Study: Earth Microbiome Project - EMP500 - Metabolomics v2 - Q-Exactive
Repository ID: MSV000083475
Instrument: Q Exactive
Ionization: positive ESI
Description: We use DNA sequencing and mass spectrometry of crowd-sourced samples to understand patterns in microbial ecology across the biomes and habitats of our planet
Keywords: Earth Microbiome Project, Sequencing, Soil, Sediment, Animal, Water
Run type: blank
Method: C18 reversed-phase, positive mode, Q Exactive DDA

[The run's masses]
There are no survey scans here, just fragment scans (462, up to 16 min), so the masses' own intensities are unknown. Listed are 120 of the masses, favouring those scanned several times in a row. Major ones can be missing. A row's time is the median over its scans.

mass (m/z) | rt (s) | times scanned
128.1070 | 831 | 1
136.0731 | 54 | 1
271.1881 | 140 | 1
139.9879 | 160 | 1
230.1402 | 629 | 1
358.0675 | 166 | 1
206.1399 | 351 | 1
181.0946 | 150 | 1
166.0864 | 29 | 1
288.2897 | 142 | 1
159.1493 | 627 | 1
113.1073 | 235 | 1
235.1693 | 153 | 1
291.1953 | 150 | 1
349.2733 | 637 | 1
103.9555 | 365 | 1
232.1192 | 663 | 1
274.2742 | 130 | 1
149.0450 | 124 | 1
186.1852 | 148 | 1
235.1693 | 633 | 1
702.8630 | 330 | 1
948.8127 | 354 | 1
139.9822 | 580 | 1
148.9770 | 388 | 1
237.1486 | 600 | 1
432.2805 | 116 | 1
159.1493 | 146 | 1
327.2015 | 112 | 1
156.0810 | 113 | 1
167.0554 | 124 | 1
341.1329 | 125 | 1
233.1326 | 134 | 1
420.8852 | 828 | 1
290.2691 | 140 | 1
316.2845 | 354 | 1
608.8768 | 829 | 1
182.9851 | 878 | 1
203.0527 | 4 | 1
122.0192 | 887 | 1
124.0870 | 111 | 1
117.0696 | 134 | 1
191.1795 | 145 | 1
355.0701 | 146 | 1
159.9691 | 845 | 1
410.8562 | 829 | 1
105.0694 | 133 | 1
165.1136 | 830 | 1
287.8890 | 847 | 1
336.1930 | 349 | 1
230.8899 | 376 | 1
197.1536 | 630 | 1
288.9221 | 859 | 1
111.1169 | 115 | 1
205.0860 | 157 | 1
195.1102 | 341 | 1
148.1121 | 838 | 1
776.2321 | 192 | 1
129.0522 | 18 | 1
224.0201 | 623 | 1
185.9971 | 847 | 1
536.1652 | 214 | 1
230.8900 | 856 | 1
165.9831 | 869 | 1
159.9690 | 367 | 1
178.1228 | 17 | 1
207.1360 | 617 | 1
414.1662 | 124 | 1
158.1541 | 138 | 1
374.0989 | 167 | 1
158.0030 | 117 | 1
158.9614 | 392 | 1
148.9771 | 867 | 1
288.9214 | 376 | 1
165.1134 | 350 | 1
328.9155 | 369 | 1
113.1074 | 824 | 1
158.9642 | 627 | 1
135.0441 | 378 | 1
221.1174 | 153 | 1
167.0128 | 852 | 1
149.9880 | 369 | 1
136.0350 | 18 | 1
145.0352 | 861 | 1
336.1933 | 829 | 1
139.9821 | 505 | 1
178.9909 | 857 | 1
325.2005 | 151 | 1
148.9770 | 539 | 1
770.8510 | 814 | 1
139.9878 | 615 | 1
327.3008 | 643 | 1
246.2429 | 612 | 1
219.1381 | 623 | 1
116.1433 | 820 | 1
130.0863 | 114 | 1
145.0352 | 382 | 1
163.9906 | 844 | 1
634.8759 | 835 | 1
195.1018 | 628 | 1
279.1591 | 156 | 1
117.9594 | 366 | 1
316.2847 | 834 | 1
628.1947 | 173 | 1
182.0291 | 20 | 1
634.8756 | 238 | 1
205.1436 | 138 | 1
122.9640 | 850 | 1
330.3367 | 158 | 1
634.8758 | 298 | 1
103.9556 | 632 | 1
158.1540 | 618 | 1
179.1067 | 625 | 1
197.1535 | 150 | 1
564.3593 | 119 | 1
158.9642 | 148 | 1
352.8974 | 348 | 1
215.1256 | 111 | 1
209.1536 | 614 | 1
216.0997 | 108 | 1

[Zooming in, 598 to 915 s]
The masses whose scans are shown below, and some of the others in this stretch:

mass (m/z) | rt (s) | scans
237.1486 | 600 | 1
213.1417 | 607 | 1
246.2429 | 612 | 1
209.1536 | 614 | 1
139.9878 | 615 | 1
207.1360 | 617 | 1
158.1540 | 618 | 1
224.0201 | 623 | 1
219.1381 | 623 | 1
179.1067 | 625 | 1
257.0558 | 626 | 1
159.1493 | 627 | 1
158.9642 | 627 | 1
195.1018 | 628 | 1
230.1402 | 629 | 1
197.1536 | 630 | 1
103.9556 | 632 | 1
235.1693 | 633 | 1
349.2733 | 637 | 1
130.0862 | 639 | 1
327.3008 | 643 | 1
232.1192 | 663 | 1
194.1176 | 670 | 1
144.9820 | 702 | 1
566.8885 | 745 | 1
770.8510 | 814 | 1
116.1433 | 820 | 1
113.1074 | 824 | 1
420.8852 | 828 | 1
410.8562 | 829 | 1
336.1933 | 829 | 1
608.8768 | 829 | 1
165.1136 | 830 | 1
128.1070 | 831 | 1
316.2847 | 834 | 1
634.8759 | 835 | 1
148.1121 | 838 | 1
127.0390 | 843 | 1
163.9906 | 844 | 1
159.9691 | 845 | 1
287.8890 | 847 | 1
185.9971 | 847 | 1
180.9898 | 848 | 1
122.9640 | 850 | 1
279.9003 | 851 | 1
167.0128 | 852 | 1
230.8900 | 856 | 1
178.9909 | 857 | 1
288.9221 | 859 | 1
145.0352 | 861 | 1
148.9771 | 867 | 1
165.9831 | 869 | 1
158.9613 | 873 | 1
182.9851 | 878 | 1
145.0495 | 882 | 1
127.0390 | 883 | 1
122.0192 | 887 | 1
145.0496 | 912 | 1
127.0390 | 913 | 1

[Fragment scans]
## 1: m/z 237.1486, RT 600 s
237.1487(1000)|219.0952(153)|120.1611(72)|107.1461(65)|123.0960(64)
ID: Ion formula probably C14H21O3+.

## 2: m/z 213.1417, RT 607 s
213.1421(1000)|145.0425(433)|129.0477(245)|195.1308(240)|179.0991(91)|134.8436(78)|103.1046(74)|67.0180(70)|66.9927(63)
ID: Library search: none. No formula scored well. Losses from the precursor: H2O to 195.1308.

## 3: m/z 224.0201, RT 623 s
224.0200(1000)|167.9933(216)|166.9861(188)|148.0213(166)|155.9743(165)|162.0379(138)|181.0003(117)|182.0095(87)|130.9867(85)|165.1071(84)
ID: Tentatively 1-(1,3-benzothiazol-2-ylsulfanyl)propan-2-one, CC(=O)CSc1nc2ccccc2s1 (C10H9NOS2, [M+H]+). (p = 0.55). Likely class: Benzothiazoles.
Assigned peaks:
- 224.0200 precursor
- 182.0095 C8H8NS2+
- 167.9933 C7H6NS2+
- 166.9861 C7H5NS2+•
- 162.0379 C9H8NS+
- 148.0213 C8H6NS+
Ranked candidates for C10H9NOS2 [M+H]+:
- 1-(1,3-benzothiazol-2-ylsulfanyl)propan-2-one, CC(=O)CSc1nc2ccccc2s1: 0.55
- not listed: 0.45

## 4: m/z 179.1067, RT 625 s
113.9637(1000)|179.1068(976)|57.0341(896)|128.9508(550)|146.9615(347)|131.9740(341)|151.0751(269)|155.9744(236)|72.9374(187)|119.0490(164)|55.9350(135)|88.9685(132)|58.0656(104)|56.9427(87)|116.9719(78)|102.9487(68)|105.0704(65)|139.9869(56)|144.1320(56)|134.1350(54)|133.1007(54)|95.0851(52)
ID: C11H15O2+; most likely C11H14O2 as [M+H]+. No structure assigned. Some main peaks are unassigned, so the spectrum may be mixed.

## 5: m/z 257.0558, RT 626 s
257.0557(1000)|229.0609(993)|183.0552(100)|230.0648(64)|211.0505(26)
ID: C13H9N2O4+; most likely C13H8N2O4 as [M+H]+. No structure assigned. (p = 0.99).
Assigned peaks:
- 257.0557 precursor
- 229.0609 C12H9N2O3+
- 183.0552 C11H7N2O+
Ranked candidates for C13H8N2O4 [M+H]+:
- Phenacein, O=C(O)c1cc(=O)cc2[nH]c3c(O)cccc3nc1-2: 0.13
- O=C(O)c1cc(=O)c2c(ccc3c(=O)cc[nH]c32)[nH]1 (in silico): 0.03
- not listed: 0.84

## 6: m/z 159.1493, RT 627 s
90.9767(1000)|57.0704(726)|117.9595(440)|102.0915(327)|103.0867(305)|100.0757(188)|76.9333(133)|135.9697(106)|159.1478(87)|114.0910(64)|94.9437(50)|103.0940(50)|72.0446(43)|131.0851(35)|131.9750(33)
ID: Ion formula C8H19N2O+; adduct and structure open.

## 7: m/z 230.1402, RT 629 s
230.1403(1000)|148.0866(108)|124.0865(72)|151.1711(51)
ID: Ion formula probably C12H16N5+. (p = 0.69).
Assigned peaks:
- 230.1403 precursor
- 148.0866 C8H10N3+
- 124.0865 C6H10N3+

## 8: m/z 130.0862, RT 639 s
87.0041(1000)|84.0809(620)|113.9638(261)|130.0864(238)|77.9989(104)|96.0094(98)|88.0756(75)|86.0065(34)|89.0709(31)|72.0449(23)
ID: C6H12NO2+; most likely C6H11NO2 as [M+H]+. No structure assigned. Some main peaks are unassigned, so the spectrum may be mixed.

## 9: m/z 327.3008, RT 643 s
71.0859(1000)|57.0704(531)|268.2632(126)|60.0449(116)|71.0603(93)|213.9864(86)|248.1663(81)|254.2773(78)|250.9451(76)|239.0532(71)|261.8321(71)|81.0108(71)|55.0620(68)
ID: Ion formula C19H39N2O2+; adduct and structure open. (p = 0.97).
Assigned peaks:
- 268.2632 C17H34NO+
- 71.0859 C5H11+
- 71.0603 C3H7N2+
- 60.0449 C2H6NO+
- 57.0704 C4H9+

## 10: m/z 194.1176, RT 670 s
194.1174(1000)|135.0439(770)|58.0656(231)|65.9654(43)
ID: C11H16NO2+; most likely C11H15NO2 as [M+H]+. No structure assigned. (p = 0.93).
Assigned peaks:
- 194.1174 precursor
- 135.0439 C8H7O2+
- 58.0656 C3H8N+
Ranked candidates for C11H15NO2 [M+H]+:
- 1,3-Benzodioxolylbutanamine, CCC(N)Cc1ccc2c(c1)OCO2: 0.26
- 3-[[ethyl(methyl)amino]methyl]benzoic acid, CCN(C)Cc1cccc(C(=O)O)c1: 0.06
- CNC(C)Cc1cccc(C(=O)O)c1 (in silico): 0.03
- not listed: 0.65

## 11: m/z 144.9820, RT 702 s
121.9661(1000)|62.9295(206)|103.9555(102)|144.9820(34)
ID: Likely inorganic or metal-containing ion. (p = 0.80)

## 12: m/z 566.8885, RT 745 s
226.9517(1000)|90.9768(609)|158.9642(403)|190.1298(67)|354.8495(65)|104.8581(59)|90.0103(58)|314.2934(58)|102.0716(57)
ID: Likely salt cluster ion. (p = 0.80)

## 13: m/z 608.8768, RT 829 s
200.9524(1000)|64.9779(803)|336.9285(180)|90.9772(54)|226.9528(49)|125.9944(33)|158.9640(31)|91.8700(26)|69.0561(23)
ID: Likely inorganic or metal-containing ion. (p = 0.80)

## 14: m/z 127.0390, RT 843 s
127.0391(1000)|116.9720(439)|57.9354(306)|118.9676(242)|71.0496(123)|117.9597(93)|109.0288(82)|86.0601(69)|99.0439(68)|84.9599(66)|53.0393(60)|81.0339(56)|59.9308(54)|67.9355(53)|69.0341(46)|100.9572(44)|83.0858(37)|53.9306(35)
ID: Likely inorganic or metal-containing ion. (p = 0.80)

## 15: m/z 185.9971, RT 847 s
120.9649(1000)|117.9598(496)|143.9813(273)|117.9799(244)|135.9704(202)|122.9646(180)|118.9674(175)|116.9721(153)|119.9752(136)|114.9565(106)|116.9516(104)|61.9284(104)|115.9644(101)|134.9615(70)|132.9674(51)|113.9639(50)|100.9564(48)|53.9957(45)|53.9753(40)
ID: Likely inorganic or metal-containing ion. (p = 0.80)

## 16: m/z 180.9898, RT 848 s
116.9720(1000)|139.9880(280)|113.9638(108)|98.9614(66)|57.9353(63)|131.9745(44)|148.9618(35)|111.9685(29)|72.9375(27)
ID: Likely inorganic or metal-containing ion. (p = 0.80)

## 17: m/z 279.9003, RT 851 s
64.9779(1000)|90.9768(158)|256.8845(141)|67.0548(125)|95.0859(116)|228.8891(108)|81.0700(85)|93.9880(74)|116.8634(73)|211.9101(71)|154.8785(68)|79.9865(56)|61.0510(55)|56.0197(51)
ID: Likely inorganic or metal-containing ion. (p = 0.80)

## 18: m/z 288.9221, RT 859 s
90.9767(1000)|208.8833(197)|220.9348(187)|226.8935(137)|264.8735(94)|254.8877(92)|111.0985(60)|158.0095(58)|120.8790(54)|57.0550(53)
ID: Likely inorganic or metal-containing ion. (p = 0.80)

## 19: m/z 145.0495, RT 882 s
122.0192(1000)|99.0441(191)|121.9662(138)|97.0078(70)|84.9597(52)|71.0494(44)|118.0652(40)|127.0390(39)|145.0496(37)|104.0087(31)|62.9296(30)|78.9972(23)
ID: Ion formula C6H9O4+; adduct and structure open. Some main peaks are unassigned, so the spectrum may be mixed.

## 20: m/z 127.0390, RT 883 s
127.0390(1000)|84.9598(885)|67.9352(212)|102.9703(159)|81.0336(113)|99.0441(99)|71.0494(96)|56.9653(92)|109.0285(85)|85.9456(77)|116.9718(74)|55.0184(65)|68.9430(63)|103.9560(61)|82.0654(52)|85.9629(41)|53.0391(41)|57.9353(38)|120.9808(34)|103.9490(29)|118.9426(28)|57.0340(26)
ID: Ion formula C6H7O3+; adduct and structure open. Some main peaks are unassigned, so the spectrum may be mixed.

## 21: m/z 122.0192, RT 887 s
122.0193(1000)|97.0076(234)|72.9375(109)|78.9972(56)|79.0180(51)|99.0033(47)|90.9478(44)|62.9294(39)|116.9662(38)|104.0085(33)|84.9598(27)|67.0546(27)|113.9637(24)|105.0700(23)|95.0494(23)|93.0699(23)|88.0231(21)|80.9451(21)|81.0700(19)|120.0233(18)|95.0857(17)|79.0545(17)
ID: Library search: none. No formula scored well. Losses from the precursor: H2O to 104.0085.

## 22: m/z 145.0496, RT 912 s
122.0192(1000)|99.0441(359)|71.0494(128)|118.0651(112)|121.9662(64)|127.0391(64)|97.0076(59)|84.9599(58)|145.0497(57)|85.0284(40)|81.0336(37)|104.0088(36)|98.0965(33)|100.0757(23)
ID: Ion formula C6H9O4+; adduct and structure open. Some main peaks are unassigned, so the spectrum may be mixed.

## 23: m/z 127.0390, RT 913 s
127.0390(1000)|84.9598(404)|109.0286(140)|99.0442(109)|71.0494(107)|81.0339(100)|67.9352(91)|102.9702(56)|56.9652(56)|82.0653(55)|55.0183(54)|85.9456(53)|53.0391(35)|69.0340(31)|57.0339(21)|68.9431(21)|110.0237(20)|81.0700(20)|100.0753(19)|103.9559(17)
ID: Ion formula C6H7O3+; adduct and structure open.

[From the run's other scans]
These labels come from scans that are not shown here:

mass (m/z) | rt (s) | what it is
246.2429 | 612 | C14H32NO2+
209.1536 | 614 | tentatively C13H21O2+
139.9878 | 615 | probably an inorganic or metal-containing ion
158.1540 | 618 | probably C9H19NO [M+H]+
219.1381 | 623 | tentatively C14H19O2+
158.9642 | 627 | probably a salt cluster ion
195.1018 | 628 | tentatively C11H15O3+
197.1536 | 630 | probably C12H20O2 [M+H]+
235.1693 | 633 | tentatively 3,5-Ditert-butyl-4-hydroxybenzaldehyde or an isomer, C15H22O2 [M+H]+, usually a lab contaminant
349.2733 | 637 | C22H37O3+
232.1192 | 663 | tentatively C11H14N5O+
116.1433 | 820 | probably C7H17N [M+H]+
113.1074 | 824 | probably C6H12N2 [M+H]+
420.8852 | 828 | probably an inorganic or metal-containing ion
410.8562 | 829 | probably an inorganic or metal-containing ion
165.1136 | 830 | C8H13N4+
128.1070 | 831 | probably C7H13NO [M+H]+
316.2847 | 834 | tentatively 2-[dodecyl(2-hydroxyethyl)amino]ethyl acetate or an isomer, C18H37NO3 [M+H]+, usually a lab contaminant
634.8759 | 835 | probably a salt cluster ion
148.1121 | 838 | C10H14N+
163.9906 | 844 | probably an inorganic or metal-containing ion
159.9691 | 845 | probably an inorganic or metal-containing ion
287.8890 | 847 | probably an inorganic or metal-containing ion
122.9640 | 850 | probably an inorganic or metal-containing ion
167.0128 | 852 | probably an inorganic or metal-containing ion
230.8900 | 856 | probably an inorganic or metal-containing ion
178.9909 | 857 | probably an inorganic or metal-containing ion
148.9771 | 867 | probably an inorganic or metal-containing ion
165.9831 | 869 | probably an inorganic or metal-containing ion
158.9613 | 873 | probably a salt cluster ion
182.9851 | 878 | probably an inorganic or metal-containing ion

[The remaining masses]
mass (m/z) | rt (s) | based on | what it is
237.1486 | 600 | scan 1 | tentatively C14H21O3+
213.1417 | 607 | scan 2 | unassigned
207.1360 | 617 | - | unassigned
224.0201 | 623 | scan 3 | tentatively 1-(1,3-benzothiazol-2-ylsulfanyl)propan-2-one, C10H9NOS2 [M+H]+, usually a lab contaminant
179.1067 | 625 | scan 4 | probably C11H14O2 [M+H]+ (the spectrum may be mixed)
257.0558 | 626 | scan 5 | probably C13H8N2O4 [M+H]+
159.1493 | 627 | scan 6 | probably C8H19N2O+
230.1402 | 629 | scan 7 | tentatively C12H16N5+
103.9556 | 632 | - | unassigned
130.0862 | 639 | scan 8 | probably C6H11NO2 [M+H]+ (the spectrum may be mixed)
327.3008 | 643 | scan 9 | C19H39N2O2+
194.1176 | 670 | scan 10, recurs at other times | probably C11H15NO2 [M+H]+ (perhaps background, or a peak's tail)
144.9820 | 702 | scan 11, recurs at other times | probably an inorganic or metal-containing ion (perhaps background, or a peak's tail)
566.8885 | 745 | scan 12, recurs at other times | probably a salt cluster ion (perhaps background, or a peak's tail)
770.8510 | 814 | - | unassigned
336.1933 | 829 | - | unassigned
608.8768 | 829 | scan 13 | probably an inorganic or metal-containing ion
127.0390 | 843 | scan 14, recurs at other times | probably an inorganic or metal-containing ion (perhaps background, or a peak's tail)
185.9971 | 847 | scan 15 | probably an inorganic or metal-containing ion
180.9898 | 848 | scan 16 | probably an inorganic or metal-containing ion
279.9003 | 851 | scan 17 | probably an inorganic or metal-containing ion
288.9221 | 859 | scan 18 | probably an inorganic or metal-containing ion
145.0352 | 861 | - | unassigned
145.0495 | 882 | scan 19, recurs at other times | probably C6H9O4+ (the spectrum may be mixed) (perhaps background, or a peak's tail)
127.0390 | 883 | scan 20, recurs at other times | probably C6H7O3+ (the spectrum may be mixed) (perhaps background, or a peak's tail)
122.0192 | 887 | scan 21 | unassigned
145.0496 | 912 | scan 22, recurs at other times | probably C6H9O4+ (the spectrum may be mixed) (perhaps background, or a peak's tail)
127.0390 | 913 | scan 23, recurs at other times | probably C6H7O3+ (perhaps background, or a peak's tail)